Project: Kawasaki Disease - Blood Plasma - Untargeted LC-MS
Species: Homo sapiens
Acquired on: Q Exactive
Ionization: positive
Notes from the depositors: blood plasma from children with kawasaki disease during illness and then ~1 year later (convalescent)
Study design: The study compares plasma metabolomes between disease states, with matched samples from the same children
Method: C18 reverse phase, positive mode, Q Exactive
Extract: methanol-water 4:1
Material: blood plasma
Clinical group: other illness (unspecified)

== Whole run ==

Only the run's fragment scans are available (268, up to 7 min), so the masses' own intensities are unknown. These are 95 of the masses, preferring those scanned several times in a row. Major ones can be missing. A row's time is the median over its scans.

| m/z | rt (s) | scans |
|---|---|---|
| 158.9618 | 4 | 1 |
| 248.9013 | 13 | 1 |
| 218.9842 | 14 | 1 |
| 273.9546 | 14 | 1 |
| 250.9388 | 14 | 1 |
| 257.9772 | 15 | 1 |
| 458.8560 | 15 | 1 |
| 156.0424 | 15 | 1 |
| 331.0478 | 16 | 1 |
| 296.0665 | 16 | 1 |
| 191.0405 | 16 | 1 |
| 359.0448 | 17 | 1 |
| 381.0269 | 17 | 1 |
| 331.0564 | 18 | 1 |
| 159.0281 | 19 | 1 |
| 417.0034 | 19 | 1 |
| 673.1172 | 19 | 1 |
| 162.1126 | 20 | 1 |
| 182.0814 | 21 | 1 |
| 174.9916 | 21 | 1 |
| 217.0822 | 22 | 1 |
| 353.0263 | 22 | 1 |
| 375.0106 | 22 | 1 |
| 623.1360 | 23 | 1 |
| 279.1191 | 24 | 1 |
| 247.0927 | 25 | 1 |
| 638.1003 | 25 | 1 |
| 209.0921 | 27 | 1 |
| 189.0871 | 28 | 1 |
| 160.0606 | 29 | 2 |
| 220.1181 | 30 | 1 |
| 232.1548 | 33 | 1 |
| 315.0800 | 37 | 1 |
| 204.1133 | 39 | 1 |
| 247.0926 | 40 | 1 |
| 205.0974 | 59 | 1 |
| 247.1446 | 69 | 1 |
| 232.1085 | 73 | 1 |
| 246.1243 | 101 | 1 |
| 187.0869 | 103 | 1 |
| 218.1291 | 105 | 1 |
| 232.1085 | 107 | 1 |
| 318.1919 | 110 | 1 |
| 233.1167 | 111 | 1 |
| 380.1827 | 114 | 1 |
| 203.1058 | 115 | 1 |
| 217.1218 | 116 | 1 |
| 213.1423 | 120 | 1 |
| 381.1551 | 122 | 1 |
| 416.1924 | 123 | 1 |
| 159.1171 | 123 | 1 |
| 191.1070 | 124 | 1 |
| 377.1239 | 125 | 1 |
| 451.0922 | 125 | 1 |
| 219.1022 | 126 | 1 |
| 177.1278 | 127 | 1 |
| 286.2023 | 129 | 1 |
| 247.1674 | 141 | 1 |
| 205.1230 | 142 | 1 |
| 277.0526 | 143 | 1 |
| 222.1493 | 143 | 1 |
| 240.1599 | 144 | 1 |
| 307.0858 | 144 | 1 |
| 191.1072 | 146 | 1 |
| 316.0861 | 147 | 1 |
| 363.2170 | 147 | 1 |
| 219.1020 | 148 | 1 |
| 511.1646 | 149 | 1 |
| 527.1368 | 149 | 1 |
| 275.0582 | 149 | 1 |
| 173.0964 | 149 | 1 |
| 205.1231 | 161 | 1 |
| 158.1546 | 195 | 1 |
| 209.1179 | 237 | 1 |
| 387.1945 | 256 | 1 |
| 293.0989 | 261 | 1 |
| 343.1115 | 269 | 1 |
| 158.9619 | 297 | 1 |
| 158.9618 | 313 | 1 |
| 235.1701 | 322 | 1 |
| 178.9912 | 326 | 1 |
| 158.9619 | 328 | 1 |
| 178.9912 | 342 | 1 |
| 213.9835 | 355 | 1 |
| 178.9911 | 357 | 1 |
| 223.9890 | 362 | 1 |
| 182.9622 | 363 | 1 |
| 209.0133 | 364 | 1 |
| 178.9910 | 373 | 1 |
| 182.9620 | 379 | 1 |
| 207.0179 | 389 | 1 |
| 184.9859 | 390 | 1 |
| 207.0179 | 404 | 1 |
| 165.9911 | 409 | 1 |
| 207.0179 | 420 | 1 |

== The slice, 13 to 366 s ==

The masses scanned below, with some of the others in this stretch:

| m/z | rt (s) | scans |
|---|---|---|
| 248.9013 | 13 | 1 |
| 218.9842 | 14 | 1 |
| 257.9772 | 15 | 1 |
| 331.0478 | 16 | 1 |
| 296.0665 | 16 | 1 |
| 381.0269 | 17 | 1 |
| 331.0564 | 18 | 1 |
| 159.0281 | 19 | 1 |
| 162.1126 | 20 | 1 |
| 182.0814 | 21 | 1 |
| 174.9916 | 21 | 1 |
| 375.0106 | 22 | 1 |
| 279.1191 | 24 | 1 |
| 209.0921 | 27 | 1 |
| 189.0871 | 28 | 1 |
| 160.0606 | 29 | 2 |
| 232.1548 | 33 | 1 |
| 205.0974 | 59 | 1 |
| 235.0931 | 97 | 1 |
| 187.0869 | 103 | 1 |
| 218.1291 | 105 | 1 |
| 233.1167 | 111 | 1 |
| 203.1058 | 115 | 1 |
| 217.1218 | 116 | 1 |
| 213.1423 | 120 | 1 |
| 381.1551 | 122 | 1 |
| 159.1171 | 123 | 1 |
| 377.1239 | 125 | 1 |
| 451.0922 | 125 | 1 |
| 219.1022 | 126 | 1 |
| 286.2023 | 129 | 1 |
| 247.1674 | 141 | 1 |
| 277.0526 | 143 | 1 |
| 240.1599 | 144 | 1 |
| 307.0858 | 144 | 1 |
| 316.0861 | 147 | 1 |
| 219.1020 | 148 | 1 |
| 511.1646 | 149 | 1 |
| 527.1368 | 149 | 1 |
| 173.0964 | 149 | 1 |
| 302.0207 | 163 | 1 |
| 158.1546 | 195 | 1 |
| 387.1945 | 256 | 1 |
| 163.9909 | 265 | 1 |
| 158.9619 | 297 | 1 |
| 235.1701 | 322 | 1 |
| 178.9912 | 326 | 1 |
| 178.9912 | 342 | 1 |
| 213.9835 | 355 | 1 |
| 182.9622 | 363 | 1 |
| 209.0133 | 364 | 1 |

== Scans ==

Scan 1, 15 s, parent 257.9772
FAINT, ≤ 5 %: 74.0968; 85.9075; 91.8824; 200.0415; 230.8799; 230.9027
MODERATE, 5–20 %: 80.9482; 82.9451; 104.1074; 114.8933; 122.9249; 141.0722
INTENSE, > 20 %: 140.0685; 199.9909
Reads as inorganic or metal-containing ion. A better scan would help confirm this. (p = 0.78)

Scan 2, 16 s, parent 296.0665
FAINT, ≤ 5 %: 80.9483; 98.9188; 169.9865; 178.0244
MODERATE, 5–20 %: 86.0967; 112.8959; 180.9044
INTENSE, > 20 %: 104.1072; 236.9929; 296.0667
[M+K]+ of C8H20NO6P, probably Glycero-3-phosphocholine, C[N+](C)(C)CCOP(=O)([O-])OCC(O)CO. (p = 0.90). Class: Glycerophospholipids.
Peak formulas, by exact mass: 86.0967 = C5H12N+; 104.1072 = C5H14NO+ choline; 236.9929 = C5H11KO6P+ (piece *CCOP(=O)([O-])OCC(O)CO); 296.0667 = C8H20KNO6P+ (precursor)
Ranked candidates for C8H20NO6P [M+K]+: Glycero-3-phosphocholine, C[N+](C)(C)CCOP(=O)([O-])OCC(O)CO (90%); other (10%)

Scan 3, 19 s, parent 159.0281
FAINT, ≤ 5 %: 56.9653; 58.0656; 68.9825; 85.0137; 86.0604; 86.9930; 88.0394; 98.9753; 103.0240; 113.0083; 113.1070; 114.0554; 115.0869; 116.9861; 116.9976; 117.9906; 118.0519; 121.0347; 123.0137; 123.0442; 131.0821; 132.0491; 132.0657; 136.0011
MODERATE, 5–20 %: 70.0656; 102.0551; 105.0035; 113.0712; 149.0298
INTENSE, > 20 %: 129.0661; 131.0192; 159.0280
Unknown.

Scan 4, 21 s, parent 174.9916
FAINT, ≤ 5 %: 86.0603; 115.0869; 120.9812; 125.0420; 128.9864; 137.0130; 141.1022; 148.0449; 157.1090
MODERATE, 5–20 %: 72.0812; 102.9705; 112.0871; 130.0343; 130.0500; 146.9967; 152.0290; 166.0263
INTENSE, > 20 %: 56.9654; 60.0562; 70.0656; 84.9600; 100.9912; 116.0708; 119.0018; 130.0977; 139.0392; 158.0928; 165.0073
Reads as calcium adduct ion (CaC4H7O5+). (p = 0.59)

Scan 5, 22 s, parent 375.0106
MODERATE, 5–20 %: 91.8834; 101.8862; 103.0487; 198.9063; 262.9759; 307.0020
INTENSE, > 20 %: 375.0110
Reads as inorganic or metal-containing ion. (p = 0.65)

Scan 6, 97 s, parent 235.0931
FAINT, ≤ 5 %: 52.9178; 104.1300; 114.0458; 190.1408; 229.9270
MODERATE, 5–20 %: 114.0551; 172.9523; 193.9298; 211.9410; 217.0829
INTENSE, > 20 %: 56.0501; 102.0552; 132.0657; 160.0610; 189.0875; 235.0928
Tentatively Ethylenediaminetriacetic acid, O=C(O)CNCCN(CC(=O)O)CC(=O)O (C8H14N2O6, [M+H]+). (p = 0.70). Class: Carboxylic acids and derivatives.
Peak formulas, by exact mass: 56.0501 = C3H6N+; 102.0552 = C4H8NO2+; 114.0551 = C5H8NO2+; 132.0657 = C5H10NO3+; 160.0610 = C6H10NO4+; 189.0875 = C7H13N2O4+; 217.0829 = C8H13N2O5+; 235.0928 = C8H15N2O6+ (precursor)
Ranked candidates for C8H14N2O6 [M+H]+: Ethylenediaminetriacetic acid, O=C(O)CNCCN(CC(=O)O)CC(=O)O (70%); other (30%)

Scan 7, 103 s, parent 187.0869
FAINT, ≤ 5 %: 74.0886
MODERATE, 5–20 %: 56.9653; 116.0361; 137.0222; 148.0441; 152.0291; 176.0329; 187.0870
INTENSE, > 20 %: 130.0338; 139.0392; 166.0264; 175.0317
Tentative composition C11H11N2O+. Possibly formed in the source. Some main peaks are unassigned, so the spectrum may be mixed.

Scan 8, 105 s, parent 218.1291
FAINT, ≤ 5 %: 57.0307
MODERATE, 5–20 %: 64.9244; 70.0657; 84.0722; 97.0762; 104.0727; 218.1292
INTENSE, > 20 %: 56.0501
[M+H]+ of C12H15N3O, probably Noramidopyrine, CNc1c(C)n(C)n(-c2ccccc2)c1=O. (p = 0.88). Class: Azoles.
Peak formulas, by exact mass: 56.0501 = C3H6N+; 70.0657 = C4H8N+; 97.0762 = C5H9N2+; 218.1292 = C12H16N3O+ (precursor)
Ranked candidates for C12H15N3O [M+H]+: Noramidopyrine, CNc1c(C)n(C)n(-c2ccccc2)c1=O (88%); other (12%)

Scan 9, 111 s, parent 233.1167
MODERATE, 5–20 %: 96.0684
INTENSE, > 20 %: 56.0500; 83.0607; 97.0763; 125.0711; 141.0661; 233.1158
By mass alone: 97.0763 C5H9N2+, 83.0607 C4H7N2+, 56.0500 C3H6N+.

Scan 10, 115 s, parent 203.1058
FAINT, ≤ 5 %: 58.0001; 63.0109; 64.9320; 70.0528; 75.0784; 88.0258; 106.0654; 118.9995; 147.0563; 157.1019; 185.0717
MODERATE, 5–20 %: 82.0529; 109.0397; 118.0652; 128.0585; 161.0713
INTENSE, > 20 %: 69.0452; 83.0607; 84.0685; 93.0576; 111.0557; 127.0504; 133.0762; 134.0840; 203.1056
By mass alone: 133.0762 C8H9N2+, 83.0607 C4H7N2+, 69.0452 C3H5N2+.

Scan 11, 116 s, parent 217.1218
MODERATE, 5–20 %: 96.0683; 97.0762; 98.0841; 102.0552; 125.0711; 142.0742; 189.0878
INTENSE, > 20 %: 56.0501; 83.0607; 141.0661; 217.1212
By mass alone: 97.0762 C5H9N2+, 83.0607 C4H7N2+, 56.0501 C3H6N+.

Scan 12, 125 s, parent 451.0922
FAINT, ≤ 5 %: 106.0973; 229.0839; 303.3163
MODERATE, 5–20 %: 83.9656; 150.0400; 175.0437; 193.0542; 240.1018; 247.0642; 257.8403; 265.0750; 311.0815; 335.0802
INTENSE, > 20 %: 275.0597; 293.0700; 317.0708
Precursor loses C6H8O6 to 275.0597. Candidate ion formulas, none certain: C18H19N4O8S+, score 0.26.

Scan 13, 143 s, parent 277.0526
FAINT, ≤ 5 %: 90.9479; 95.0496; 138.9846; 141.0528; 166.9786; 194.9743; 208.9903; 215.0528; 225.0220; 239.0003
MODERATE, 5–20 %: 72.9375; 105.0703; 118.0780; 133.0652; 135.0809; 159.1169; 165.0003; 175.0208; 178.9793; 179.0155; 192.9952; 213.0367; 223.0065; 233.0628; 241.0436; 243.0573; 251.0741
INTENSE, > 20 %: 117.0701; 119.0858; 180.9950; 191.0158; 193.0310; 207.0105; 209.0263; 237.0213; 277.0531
Reads as iron adduct ion (FeC13H17O3+). (p = 0.82)

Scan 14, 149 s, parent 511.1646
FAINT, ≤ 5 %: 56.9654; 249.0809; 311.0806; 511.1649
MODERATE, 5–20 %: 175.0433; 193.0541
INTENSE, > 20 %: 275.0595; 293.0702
Candidate ion formulas, none certain: C24H31O10S+, score 0.14; C24H33O8P2+, score 0.10.

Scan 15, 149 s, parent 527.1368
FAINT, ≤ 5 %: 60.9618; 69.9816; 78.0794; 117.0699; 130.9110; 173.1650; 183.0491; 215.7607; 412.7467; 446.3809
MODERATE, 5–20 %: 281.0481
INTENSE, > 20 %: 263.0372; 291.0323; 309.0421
Candidate ion formulas, none certain: C18H27N2O16+, score 0.60. The first would be C18H26N2O16 as [M+H]+. Assuming C18H27N2O16+: assigned ions: 309.0421 C5H13N2O13+, 291.0323 C5H11N2O12+, 281.0481 C4H13N2O12+, 263.0372 C4H11N2O11+.

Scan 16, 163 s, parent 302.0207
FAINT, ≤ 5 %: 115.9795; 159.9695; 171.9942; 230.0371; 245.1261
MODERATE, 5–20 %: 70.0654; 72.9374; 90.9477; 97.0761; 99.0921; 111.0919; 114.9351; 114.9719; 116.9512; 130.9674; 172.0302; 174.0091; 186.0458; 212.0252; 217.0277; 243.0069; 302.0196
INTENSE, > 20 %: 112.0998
By mass alone: 99.0921 C5H11N2+, 97.0761 C5H9N2+, 70.0654 C4H8N+. Possible markers: 70.0654 (proline immonium).

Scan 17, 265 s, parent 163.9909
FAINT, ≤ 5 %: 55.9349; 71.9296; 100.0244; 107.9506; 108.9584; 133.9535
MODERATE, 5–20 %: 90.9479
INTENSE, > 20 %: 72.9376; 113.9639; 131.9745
Reads as inorganic or metal-containing ion. (p = 0.80)

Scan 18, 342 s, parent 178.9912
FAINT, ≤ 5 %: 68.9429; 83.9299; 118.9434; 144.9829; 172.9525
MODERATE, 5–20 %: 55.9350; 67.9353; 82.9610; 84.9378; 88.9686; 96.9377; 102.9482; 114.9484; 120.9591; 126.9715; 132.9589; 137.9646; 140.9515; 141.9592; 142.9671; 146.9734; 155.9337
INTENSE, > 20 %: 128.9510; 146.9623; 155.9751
Reads as inorganic or metal-containing ion. (p = 0.80)

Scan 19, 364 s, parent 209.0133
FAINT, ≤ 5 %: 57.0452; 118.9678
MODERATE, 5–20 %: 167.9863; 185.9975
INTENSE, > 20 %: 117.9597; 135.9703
Reads as inorganic or metal-containing ion. (p = 0.80)

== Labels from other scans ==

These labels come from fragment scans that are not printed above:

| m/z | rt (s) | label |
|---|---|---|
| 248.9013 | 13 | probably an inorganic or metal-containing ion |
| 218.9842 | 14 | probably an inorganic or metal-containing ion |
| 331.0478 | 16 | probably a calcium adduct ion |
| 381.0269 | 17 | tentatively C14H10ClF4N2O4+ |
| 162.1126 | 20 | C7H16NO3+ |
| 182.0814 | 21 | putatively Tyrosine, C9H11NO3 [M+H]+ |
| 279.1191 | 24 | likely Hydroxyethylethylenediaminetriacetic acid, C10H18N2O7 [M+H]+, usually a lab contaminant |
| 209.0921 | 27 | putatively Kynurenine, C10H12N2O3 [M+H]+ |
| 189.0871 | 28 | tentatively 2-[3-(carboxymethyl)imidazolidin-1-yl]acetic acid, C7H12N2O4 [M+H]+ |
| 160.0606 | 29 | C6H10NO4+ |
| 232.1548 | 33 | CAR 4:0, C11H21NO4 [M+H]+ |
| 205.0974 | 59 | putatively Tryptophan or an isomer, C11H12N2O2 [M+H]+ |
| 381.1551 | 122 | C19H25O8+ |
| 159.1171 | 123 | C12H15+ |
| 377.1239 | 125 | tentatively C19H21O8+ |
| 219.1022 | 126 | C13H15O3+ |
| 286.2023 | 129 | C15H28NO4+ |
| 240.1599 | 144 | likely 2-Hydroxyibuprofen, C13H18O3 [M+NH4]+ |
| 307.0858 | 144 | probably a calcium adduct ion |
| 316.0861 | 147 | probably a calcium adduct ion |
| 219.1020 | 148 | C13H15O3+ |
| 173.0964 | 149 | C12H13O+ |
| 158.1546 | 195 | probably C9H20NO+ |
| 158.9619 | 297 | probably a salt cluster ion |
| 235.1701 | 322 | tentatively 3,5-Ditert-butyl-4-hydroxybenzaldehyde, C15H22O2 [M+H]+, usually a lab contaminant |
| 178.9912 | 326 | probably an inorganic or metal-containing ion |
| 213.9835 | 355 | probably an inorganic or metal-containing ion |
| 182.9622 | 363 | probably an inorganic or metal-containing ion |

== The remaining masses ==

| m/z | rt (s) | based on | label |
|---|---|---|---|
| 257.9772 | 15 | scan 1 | probably an inorganic or metal-containing ion |
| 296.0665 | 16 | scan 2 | likely Glycero-3-phosphocholine, C8H20NO6P [M+K]+ |
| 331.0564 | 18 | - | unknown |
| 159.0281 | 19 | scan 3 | unknown |
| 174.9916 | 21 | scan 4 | probably a calcium adduct ion |
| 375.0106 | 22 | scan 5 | probably an inorganic or metal-containing ion |
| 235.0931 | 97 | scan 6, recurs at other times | tentatively Ethylenediaminetriacetic acid, C8H14N2O6 [M+H]+ (perhaps background, or a peak's tail) |
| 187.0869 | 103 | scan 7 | tentatively C11H11N2O+ (the spectrum may be mixed) |
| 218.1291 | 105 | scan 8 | likely Noramidopyrine, C12H15N3O [M+H]+ |
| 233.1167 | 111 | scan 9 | unknown |
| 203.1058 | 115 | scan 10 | unknown |
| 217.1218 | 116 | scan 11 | unknown |
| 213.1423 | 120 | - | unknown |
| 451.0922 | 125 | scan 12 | unknown |
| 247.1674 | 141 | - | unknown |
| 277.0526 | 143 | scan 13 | probably an iron adduct ion |
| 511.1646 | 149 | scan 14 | unknown |
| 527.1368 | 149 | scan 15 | unknown |
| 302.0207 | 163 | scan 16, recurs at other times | unknown (perhaps background, or a peak's tail) |
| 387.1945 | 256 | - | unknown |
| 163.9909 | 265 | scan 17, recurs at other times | probably an inorganic or metal-containing ion (perhaps background, or a peak's tail) |
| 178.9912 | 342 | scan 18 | probably an inorganic or metal-containing ion |
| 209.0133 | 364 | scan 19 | probably an inorganic or metal-containing ion |